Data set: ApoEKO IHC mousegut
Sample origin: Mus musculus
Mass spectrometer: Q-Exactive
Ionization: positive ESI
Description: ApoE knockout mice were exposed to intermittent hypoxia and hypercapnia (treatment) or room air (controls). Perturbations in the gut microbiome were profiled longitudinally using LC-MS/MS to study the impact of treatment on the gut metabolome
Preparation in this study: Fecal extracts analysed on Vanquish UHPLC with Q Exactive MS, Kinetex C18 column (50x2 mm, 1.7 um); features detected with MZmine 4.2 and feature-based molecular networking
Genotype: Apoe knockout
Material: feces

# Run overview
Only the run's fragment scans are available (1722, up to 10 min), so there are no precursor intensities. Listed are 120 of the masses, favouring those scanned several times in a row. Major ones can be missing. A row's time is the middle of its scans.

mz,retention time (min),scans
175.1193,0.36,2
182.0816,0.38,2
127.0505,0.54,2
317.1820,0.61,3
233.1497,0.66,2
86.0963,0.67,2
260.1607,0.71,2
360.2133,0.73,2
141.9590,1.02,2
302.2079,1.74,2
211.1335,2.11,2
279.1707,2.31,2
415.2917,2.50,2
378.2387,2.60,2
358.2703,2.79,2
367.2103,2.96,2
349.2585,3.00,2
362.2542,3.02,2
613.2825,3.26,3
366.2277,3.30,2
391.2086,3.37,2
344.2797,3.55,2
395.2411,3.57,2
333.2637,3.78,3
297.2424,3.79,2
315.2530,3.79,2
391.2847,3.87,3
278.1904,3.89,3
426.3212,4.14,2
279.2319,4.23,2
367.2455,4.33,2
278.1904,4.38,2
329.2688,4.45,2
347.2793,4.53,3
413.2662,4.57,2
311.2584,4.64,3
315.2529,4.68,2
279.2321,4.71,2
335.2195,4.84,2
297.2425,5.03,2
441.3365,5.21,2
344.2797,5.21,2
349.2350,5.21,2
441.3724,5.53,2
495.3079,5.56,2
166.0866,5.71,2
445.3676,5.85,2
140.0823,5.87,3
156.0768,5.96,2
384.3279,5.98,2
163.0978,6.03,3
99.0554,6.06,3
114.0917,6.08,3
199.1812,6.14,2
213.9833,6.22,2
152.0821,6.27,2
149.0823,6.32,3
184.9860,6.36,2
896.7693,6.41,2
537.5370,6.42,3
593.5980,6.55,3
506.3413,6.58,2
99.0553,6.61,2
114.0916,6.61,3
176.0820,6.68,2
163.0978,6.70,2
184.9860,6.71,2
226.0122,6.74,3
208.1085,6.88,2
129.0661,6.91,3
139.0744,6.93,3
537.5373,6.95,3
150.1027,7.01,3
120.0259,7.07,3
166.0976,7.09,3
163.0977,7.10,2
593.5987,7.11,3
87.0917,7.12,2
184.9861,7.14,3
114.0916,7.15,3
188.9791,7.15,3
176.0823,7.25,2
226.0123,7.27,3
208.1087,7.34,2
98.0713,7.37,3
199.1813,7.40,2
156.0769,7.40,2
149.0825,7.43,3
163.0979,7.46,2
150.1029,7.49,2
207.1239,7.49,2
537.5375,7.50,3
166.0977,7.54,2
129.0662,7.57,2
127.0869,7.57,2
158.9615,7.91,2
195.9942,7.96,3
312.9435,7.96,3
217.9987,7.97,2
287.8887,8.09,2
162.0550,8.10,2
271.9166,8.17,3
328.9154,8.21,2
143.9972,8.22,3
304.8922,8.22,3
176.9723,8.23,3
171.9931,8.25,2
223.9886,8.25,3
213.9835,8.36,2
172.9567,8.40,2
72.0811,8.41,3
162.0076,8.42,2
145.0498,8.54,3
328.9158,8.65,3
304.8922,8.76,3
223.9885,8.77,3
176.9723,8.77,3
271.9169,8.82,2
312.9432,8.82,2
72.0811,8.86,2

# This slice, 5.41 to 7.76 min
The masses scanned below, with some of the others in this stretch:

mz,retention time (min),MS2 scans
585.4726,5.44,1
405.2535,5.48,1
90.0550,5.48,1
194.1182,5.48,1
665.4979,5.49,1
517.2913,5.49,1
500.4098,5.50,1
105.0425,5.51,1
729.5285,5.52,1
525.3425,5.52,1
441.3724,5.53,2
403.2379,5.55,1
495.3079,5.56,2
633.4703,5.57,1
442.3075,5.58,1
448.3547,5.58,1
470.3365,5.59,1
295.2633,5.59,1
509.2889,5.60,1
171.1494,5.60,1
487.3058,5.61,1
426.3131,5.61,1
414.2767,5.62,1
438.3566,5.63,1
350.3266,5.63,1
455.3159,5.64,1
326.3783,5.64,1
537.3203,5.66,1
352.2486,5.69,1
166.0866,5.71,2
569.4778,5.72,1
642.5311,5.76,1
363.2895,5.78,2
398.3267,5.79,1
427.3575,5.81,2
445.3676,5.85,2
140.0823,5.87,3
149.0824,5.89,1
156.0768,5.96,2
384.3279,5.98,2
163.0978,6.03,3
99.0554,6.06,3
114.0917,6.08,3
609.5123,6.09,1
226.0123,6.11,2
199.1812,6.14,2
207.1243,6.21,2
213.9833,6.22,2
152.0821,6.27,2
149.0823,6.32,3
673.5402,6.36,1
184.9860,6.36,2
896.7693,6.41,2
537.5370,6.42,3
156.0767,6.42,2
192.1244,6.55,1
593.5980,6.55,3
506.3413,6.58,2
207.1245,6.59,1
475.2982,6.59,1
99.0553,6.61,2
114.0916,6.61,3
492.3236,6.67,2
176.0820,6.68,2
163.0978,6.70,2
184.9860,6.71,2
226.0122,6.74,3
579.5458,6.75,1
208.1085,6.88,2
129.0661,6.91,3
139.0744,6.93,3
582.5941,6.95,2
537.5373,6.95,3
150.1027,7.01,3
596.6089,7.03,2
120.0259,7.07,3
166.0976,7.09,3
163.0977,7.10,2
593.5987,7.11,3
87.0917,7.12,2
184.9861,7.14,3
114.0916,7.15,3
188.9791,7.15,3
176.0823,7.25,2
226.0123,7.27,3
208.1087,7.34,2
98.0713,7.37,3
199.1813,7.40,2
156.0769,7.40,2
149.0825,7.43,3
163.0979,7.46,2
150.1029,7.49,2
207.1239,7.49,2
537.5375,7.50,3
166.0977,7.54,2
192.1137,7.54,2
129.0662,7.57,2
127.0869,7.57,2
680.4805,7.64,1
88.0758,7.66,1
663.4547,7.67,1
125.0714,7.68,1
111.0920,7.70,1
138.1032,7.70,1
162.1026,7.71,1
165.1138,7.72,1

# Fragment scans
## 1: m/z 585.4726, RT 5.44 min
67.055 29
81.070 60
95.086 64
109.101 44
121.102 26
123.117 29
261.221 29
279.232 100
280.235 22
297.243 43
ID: Best ion formula, uncertain: C34H65O7+.
Peaks:
- 67.055 C5H7+
- 81.070 C6H9+
- 95.086 C7H11+
- 109.101 C8H13+
- 121.102 C9H13+
- 123.117 C9H15+
- 261.221 C18H29O+
- 279.232 C18H31O2+
- 297.243 C18H33O3+

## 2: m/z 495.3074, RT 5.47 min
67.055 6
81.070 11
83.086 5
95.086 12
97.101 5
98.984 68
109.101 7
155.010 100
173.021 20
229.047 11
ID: Ion C24H48O8P+, likely [M+H]+ of C24H47O8P; structure open.
Peaks:
- 67.055 C5H7+
- 81.070 C6H9+
- 83.086 C6H11+
- 95.086 C7H11+
- 97.101 C7H13+
- 98.984 H4O4P+
- 109.101 C8H13+
- 155.010 C3H8O5P+
- 173.021 C3H10O6P+
- 229.047 C6H14O7P+

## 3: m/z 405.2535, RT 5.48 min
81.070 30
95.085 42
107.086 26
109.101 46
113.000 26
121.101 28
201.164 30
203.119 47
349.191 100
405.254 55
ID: Precursor loses C4H8 to 349.191. Small ions: 121.101 C9H13+, 109.101 C8H13+, 107.086 C8H11+, 81.070 C6H9+. Tentative formulas, best first: C26H33N2O2+ 0.24. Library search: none.

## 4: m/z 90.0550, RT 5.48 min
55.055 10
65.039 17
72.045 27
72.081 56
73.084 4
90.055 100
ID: Ion C3H8NO2+, likely [M+H]+ of C3H7NO2; structure open.

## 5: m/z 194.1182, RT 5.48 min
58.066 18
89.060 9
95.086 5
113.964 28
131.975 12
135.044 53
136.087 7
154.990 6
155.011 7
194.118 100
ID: Ion C11H16NO2+, likely [M+H]+ of C11H15NO2; structure open. A better scan would help confirm this.
Peaks:
- 58.066 C3H8N+ loss of C8H8O2
- 95.086 C7H11+ loss of C4H5NO2
- 135.044 C8H7O2+ loss of C3H9N
- 194.118 C11H16NO2+ (precursor)

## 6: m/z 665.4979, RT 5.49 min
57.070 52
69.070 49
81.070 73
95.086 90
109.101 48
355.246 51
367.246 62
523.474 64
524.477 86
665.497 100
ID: Small ions: 109.101 C8H13+, 95.086 C7H11+, 81.070 C6H9+, 69.070 C5H9+, 57.070 C4H9+. No confident formula. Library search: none.

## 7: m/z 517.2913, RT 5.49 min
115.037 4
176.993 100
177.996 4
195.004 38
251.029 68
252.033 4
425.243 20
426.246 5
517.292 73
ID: Comes out with scan 2, and together they fit one molecule, C24H47O8P, as [M+H]+ there and [M+Na]+ here. A weak lead: LPG O-18:2, C24H47O8P, [M+Na]+.
Peaks:
- 115.037 C3H8NaO3+
- 176.993 C3H7NaO5P+
- 195.004 C3H9NaO6P+
- 251.029 C6H13NaO7P+
- 425.243 C21H39NaO5P+ loss of C3H8O3
- 517.292 C24H47NaO8P+ (precursor)

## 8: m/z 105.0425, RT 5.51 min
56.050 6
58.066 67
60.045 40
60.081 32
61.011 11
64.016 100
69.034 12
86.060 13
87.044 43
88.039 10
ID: The ion is C4H6N2Na+. Another ion of the same compound would help confirm this.

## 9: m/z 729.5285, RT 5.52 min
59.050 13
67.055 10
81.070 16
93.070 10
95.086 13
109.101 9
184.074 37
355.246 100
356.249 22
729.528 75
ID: Small ions: 109.101 C8H13+, 95.086 C7H11+, 93.070 C7H9+, 81.070 C6H9+, 67.055 C5H7+, 59.050 C3H7O+. No confident formula. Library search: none.

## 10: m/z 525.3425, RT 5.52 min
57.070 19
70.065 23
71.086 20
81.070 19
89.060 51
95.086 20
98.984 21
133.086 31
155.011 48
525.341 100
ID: Small ions: 133.086 C6H13O3+, 95.086 C7H11+, 89.060 C4H9O2+, 81.070 C6H9+, 71.086 C5H11+, 70.065 C4H8N+, 57.070 C4H9+. No confident formula. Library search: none.

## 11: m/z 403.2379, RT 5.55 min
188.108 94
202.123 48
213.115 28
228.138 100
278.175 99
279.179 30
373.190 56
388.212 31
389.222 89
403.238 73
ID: Tentative formulas, best first: C18H35N4O4S+ 0.22. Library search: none.

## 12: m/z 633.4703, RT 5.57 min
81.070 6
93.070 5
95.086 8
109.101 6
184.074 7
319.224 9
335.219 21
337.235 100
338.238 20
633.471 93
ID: Best ion formula, uncertain: C36H66NaO7+.
Peaks:
- 81.070 C6H9+
- 93.070 C7H9+
- 95.086 C7H11+
- 109.101 C8H13+
- 319.224 C18H32NaO3+
- 335.219 C18H32NaO4+
- 337.235 C18H34NaO4+
- 633.471 C36H66NaO7+ (precursor)

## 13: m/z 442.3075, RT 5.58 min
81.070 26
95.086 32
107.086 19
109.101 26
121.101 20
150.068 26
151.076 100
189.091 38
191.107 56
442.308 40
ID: Tentative formulas, best first: C26H40N3O3+ 0.63. The first would be C26H39N3O3 as [M+H]+. If C26H40N3O3+: assigned ions: 191.107 C12H15O2+, 189.091 C12H13O2+, 151.076 C9H11O2+, 121.101 C9H13+, 109.101 C8H13+, 107.086 C8H11+, 95.086 C7H11+, 81.070 C6H9+. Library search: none.

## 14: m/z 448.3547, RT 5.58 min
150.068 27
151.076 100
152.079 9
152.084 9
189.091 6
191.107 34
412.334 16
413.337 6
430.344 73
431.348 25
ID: Precursor loses H2O to 430.344, 2 H2O to 412.334. Small ions: 151.076 C9H11O2+. Tentative formulas, best first: C24H51NO4P+ 0.29; C26H46N3O3+ 0.15. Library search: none.

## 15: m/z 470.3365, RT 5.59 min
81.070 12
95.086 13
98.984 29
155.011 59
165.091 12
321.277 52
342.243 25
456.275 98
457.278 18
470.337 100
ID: Small ions: 95.086 C7H11+, 81.070 C6H9+. No confident formula. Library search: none.

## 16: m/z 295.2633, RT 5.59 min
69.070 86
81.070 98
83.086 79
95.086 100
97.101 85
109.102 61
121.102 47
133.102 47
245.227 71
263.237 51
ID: A weak lead: FA 18:1;O methyl ester, C19H36O3, [M+H-H2O]+.
Peaks:
- 69.070 C5H9+
- 81.070 C6H9+
- 83.086 C6H11+
- 95.086 C7H11+
- 97.101 C7H13+ loss of C12H22O2
- 109.102 C8H13+ loss of C11H22O2
- 121.102 C9H13+ loss of C10H22O2
- 133.102 C10H13+
- 245.227 C18H29+
- 263.237 C18H31O+ loss of CH4O

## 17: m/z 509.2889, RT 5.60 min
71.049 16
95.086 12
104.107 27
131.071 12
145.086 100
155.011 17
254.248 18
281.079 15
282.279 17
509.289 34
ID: Best ion formula, uncertain: C29H42NaO6+. Another ion of the same compound would help confirm this.
Peaks:
- 71.049 C4H7O+
- 95.086 C7H11+
- 131.071 C6H11O3+
- 145.086 C7H13O3+
- 281.079 C15H14NaO4+
- 509.289 C29H42NaO6+ (precursor)

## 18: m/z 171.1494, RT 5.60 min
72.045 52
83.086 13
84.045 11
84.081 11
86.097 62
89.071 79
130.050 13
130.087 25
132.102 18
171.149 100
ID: Ion C9H19N2O+, likely [M+H]+ of C9H18N2O; structure open.
Peaks:
- 72.045 C3H6NO+ loss of C6H13N
- 83.086 C6H11+ loss of C3H8N2O
- 84.045 C4H6NO+ loss of C5H13N
- 84.081 C5H10N+ loss of C4H9NO
- 86.097 C5H12N+ loss of C4H7NO
- 89.071 C3H9N2O+ loss of C6H10
- 171.149 C9H19N2O+ (precursor)
Chance of each structure for C9H18N2O [M+H]+:
- 3-Cyclohexyl-1,1-dimethylurea, CN(C)C(=O)NC1CCCCC1: 0.45
- other: 0.55

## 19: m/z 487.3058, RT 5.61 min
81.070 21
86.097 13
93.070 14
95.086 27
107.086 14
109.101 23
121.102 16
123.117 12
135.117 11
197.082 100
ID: Small ions: 135.117 C10H15+, 123.117 C9H15+, 121.102 C9H13+, 109.101 C8H13+, 107.086 C8H11+, 95.086 C7H11+, 93.070 C7H9+, 86.097 C5H12N+, 81.070 C6H9+. No confident formula. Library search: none.

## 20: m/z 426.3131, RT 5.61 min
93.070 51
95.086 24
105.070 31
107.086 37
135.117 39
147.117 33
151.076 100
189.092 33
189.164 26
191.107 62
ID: Small ions: 151.076 C9H11O2+, 147.117 C11H15+, 135.117 C10H15+, 107.086 C8H11+, 105.070 C8H9+, 95.086 C7H11+, 93.070 C7H9+. Tentative formulas, best first: C24H45NO3P+ 0.42. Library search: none.

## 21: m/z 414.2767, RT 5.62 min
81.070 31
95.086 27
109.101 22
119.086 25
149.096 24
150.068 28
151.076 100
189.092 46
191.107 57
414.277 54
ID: Small ions: 151.076 C9H11O2+, 149.096 C10H13O+, 119.086 C9H11+, 109.101 C8H13+, 95.086 C7H11+, 81.070 C6H9+. Tentative formulas, best first: C22H41NO4P+ 0.36. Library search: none.

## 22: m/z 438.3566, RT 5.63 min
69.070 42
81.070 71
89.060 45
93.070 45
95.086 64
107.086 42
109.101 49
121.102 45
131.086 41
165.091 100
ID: Small ions: 131.086 C10H11+, 121.102 C9H13+, 109.101 C8H13+, 107.086 C8H11+, 95.086 C7H11+, 93.070 C7H9+, 89.060 C4H9O2+, 81.070 C6H9+, 69.070 C5H9+. No confident formula. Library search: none.

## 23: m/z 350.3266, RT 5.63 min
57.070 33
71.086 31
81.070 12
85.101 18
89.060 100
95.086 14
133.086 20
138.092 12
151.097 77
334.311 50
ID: Tentatively 2-[2-(2-tridecoxyethoxy)ethoxy]ethanol, CCCCCCCCCCCCCOCCOCCOCCO or a related isomer (C19H40O4, [M+NH4]+).
Peaks:
- 57.070 C4H9+
- 71.086 C5H11+
- 81.070 C6H9+
- 85.101 C6H13+
- 95.086 C7H11+
- 151.097 C6H15O4+ loss of C13H29N

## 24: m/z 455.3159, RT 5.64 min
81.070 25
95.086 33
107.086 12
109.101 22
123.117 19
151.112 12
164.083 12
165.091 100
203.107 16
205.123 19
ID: Tentatively 13'-carboxy-alpha-tocotrienol, CC(=CCCC(C)=CCCC1(C)CCc2c(C)c(O)c(C)c(C)c2O1)CCC=C(C)C(=O)O or a related isomer (C29H42O4, [M+H]+). Likely class: Prenol lipids.
Peaks:
- 81.070 C6H9+
- 95.086 C7H11+
- 107.086 C8H11+
- 109.101 C8H13+
- 123.117 C9H15+
- 151.112 C10H15O+
- 164.083 C10H12O2+•
- 165.091 C10H13O2+
- 203.107 C13H15O2+
- 205.123 C13H17O2+
Chance of each structure for C29H42O4 [M+H]+:
- 13'-carboxy-alpha-tocotrienol, CC(=CCCC(C)=CCCC1(C)CCc2c(C)c(O)c(C)c(C)c2O1)CCC=C(C)C(=O)O: 0.36
- CC(=CCCC1(C)CCc2cc(O)c(C)c(C)c2O1)CCC=C(C)CC(C)C=C(C)C(=O)O: 0.07
- other: 0.57

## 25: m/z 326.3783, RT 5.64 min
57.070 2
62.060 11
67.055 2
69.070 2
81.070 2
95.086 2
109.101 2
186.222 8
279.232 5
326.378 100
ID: Best ion formula, uncertain: C22H48N+. A better scan would help confirm this.

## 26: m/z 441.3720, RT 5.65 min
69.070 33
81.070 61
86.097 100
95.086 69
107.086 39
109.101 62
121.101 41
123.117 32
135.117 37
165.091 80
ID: Small ions: 135.117 C10H15+, 123.117 C9H15+, 121.101 C9H13+, 109.101 C8H13+, 107.086 C8H11+, 95.086 C7H11+, 86.097 C5H12N+, 81.070 C6H9+, 69.070 C5H9+. No confident formula. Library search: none.

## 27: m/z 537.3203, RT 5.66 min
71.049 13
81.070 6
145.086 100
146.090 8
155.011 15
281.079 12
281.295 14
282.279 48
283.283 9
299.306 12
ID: Best ion formula, uncertain: C26H50O9P+.
Peaks:
- 71.049 C4H7O+
- 81.070 C6H9+
- 145.086 C7H13O3+
- 155.011 C3H8O5P+
- 281.079 C10H18O7P+

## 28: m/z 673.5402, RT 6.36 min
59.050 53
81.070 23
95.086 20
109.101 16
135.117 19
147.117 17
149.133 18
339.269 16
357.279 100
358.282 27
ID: Best ion formula, uncertain: C42H73O6+.
Peaks:
- 59.050 C3H7O+
- 81.070 C6H9+
- 95.086 C7H11+
- 109.101 C8H13+
- 135.117 C10H15+
- 147.117 C11H15+
- 149.133 C11H17+
- 339.269 C24H35O+
- 357.279 C24H37O2+

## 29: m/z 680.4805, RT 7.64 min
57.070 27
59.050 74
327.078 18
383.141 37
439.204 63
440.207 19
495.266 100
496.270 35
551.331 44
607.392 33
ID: Likely Tris(2,4-di-tert-butylphenyl)phosphate, CC(C)(C)c1ccc(OP(=O)(Oc2ccc(C(C)(C)C)cc2C(C)(C)C)Oc2ccc(C(C)(C)C)cc2C(C)(C)C)c(C(C)(C)C)c1 (C42H63O4P, [M+NH4]+).
Peaks:
- 57.070 C4H9+
- 59.050 C3H7O+
- 327.078 C18H16O4P+
- 383.141 C22H24O4P+
- 439.204 C26H32O4P+
- 495.266 C30H40O4P+ loss of C12H27N
- 551.331 C34H48O4P+ loss of C8H19N
- 607.392 C38H56O4P+ loss of C4H11N
Chance of each structure for C42H63O4P [M+NH4]+:
- Tris(2,4-di-tert-butylphenyl)phosphate, CC(C)(C)c1ccc(OP(=O)(Oc2ccc(C(C)(C)C)cc2C(C)(C)C)Oc2ccc(C(C)(C)C)cc2C(C)(C)C)c(C(C)(C)C)c1: 0.72
- other: 0.28

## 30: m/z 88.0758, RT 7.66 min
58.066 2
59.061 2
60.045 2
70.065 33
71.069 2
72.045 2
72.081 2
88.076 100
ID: The ion is C4H10NO+.
Peaks:
- 58.066 C3H8N+ loss of CH2O
- 60.045 C2H6NO+ loss of C2H4
- 70.065 C4H8N+ loss of H2O
- 72.045 C3H6NO+ loss of CH4
- 88.076 C4H10NO+ (precursor)

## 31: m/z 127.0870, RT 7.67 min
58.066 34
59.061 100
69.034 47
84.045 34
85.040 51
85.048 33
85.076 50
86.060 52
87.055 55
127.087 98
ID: The ion is C6H11N2O+.
Peaks:
- 58.066 C3H8N+ loss of C3H3NO
- 59.061 C2H7N2+ loss of C4H4O
- 69.034 C4H5O+ loss of C2H6N2
- 84.045 C4H6NO+ loss of C2H5N
- 85.040 C3H5N2O+ loss of C3H6
- 85.076 C4H9N2+ loss of C2H2O
- 86.060 C4H8NO+ loss of C2H3N
- 87.055 C3H7N2O+ loss of C3H4
- 127.087 C6H11N2O+ (precursor)

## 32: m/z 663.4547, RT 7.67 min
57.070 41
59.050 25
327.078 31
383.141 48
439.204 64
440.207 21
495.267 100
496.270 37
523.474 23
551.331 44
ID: Comes out with scan 29, and the two masses fit one molecule, C42H63O4P, as [M+NH4]+ there and [M+H]+ here. Formula C42H63O4P, ion [M+H]+. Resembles Tris(2,4-di-tert-butylphenyl)phosphate (CC(C)(C)c1ccc(OP(=O)(Oc2ccc(C(C)(C)C)cc2C(C)(C)C)Oc2ccc(C(C)(C)C)cc2C(C)(C)C)c(C(C)(C)C)c1) but not peak for peak; possibly an isomer.
Peaks:
- 327.078 C18H16O4P+
- 383.141 C22H24O4P+
- 439.204 C26H32O4P+
- 495.267 C30H40O4P+ loss of C12H24
- 551.331 C34H48O4P+ loss of C8H16

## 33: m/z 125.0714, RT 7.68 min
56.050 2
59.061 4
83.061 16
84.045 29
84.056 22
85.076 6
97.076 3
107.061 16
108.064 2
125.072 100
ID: The ion is C6H9N2O+.
Peaks:
- 56.050 C3H6N+ loss of C3H3NO
- 59.061 C2H7N2+ loss of C4H2O
- 83.061 C4H7N2+ loss of C2H2O
- 84.045 C4H6NO+ loss of C2H3N
- 97.076 C5H9N2+ loss of CO
- 107.061 C6H7N2+ loss of H2O
- 125.072 C6H9N2O+ (precursor)

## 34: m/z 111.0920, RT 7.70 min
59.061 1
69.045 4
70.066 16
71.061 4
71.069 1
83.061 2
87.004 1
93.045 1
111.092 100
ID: The ion is C6H11N2+.
Peaks:
- 59.061 C2H7N2+ loss of C4H4
- 69.045 C3H5N2+ loss of C3H6
- 70.066 C4H8N+ loss of C2H3N
- 71.061 C3H7N2+ loss of C3H4
- 83.061 C4H7N2+ loss of C2H4
- 111.092 C6H11N2+ (precursor)

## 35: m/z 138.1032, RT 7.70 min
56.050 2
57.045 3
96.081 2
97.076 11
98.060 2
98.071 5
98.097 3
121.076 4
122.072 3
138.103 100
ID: The ion is C7H12N3+.
Peaks:
- 56.050 C3H6N+ loss of C4H6N2
- 57.045 C2H5N2+ loss of C5H7N
- 96.081 C6H10N+ loss of CH2N2
- 97.076 C5H9N2+ loss of C2H3N
- 98.071 C4H8N3+ loss of C3H4
- 98.097 C6H12N+ loss of CN2
- 121.076 C7H9N2+ loss of NH3
- 122.072 C6H8N3+ loss of CH4
- 138.103 C7H12N3+ (precursor)

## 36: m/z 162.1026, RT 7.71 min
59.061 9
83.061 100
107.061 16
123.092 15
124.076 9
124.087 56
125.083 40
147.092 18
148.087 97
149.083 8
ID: The ion is C9H12N3+.
Peaks:
- 59.061 C2H7N2+ loss of C7H5N
- 83.061 C4H7N2+ loss of C5H5N
- 107.061 C6H7N2+ loss of C3H5N
- 123.092 C7H11N2+ loss of C2HN
- 124.087 C6H10N3+ loss of C3H2
- 148.087 C8H10N3+ loss of CH2

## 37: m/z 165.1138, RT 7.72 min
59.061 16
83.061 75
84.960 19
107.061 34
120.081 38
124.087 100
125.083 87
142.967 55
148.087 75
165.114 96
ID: The ion is C8H13N4+.
Peaks:
- 59.061 C2H7N2+ loss of C6H6N2
- 83.061 C4H7N2+ loss of C4H6N2
- 107.061 C6H7N2+ loss of C2H6N2
- 124.087 C6H10N3+ loss of C2H3N
- 125.083 C5H9N4+ loss of C3H4
- 148.087 C8H10N3+ loss of NH3
- 165.114 C8H13N4+ (precursor)

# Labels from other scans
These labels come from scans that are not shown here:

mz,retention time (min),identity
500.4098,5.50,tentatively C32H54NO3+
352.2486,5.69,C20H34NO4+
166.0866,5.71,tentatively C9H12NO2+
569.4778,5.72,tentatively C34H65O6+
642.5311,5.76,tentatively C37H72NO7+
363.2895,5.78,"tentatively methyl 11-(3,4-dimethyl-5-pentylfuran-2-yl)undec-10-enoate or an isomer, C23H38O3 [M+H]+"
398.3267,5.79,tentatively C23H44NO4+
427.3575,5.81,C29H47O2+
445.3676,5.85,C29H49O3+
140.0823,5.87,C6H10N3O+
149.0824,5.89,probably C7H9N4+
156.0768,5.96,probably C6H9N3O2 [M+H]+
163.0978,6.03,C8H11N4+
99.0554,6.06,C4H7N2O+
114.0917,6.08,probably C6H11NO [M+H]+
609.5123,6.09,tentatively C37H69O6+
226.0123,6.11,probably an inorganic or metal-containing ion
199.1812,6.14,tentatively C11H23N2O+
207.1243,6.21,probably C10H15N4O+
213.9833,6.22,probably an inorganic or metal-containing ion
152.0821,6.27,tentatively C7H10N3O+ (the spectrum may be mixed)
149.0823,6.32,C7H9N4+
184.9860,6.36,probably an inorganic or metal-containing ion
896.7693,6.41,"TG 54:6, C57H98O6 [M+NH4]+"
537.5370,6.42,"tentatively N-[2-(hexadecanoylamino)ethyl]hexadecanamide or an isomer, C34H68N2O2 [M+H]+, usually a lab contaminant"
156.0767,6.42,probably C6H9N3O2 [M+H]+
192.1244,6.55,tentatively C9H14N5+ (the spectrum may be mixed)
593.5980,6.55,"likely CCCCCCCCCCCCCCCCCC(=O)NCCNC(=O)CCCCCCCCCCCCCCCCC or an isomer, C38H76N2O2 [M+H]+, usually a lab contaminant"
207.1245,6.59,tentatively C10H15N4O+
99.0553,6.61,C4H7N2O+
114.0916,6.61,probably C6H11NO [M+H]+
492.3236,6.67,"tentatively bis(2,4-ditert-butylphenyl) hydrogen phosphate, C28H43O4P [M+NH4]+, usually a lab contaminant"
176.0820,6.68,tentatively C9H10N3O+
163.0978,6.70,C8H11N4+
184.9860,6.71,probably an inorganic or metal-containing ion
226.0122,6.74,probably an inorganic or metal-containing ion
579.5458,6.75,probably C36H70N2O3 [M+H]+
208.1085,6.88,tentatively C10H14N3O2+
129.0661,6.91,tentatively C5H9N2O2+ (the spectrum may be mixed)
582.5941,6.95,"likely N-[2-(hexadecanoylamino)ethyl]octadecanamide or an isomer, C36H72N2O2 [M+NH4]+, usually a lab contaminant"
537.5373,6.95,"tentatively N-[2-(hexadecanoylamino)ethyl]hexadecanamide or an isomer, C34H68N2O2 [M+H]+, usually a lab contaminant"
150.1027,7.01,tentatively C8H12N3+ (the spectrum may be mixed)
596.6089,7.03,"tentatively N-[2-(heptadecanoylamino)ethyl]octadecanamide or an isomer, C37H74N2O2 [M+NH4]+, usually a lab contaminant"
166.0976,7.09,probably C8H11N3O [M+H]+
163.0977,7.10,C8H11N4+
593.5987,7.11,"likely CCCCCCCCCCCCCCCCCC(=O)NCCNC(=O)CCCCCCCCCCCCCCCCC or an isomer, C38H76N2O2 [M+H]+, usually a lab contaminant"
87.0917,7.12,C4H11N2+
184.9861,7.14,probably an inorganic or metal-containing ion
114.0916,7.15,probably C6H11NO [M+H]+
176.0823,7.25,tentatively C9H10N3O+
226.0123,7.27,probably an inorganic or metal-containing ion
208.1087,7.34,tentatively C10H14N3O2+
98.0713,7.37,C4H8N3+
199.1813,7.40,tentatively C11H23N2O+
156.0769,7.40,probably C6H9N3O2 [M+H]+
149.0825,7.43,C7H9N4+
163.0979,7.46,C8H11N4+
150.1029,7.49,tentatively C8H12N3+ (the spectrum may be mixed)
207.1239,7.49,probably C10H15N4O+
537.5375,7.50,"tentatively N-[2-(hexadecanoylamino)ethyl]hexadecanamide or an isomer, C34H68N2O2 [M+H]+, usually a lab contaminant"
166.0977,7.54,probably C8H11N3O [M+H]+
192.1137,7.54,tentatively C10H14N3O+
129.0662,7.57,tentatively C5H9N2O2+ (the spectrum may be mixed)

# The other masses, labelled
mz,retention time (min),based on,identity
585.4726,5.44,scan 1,tentatively C34H65O7+
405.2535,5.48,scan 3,no label
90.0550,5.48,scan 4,probably C3H7NO2 [M+H]+
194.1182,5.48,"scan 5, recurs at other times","probably C11H15NO2 [M+H]+ (perhaps background, or a peak's tail)"
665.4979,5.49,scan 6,no label
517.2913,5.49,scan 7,"tentatively LPG O-18:2, C24H47O8P [M+Na]+"
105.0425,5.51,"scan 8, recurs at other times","probably C4H6N2Na+ (perhaps background, or a peak's tail)"
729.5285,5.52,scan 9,no label
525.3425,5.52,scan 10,no label
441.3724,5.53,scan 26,no label
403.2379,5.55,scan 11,no label
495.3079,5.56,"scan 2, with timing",probably [M+H]+ of the molecule that gives 517.2913 (tentatively LPG O-18:2)
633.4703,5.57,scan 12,tentatively C36H66NaO7+
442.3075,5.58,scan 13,no label
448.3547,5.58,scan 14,no label
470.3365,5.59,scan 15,no label
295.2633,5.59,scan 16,"tentatively FA 18:1;O methyl ester, C19H36O3 [M+H-H2O]+"
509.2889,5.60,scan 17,tentatively C29H42NaO6+
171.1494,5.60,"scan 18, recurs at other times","probably C9H18N2O [M+H]+ (perhaps background, or a peak's tail)"
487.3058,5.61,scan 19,no label
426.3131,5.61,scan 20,no label
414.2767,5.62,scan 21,no label
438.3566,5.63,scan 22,no label
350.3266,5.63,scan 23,"tentatively 2-[2-(2-tridecoxyethoxy)ethoxy]ethanol or an isomer, C19H40O4 [M+NH4]+, usually a lab contaminant"
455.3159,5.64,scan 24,"tentatively 13'-carboxy-alpha-tocotrienol or an isomer, C29H42O4 [M+H]+"
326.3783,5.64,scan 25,tentatively C22H48N+
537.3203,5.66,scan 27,tentatively C26H50O9P+
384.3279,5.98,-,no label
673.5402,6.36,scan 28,tentatively C42H73O6+
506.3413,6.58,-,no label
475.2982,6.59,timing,"probably [M+H]+ of the molecule that gives 492.3236 (C28H43O4P), usually a lab contaminant"
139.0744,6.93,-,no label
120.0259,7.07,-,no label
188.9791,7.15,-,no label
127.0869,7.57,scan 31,C6H11N2O+
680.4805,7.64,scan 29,"likely Tris(2,4-di-tert-butylphenyl)phosphate, C42H63O4P [M+NH4]+, usually a lab contaminant"
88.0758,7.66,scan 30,C4H10NO+
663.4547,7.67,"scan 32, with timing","probably [M+H]+ of the molecule that gives 680.4805 (likely Tris(2,4-di-tert-butylphenyl)phosphate), usually a lab contaminant"
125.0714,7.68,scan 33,C6H9N2O+
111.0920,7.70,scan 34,C6H11N2+
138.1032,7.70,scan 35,C7H12N3+
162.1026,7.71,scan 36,C9H12N3+
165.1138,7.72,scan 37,C8H13N4+

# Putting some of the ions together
- At 5.49 min, 2 masses probably come from one molecule, tentatively LPG O-18:2 (C24H47O8P): 517.2913 [M+Na]+ and 495.3079 [M+H]+.
- At 6.67 min, 2 masses probably come from one molecule, tentatively bis(2,4-ditert-butylphenyl) hydrogen phosphate (C28H43O4P), usually a lab contaminant: 492.3236 [M+NH4]+ and 475.2982 [M+H]+.
- At 7.64 min, 2 masses probably come from one molecule, likely Tris(2,4-di-tert-butylphenyl)phosphate (C42H63O4P), usually a lab contaminant: 680.4805 [M+NH4]+ and 663.4547 [M+H]+.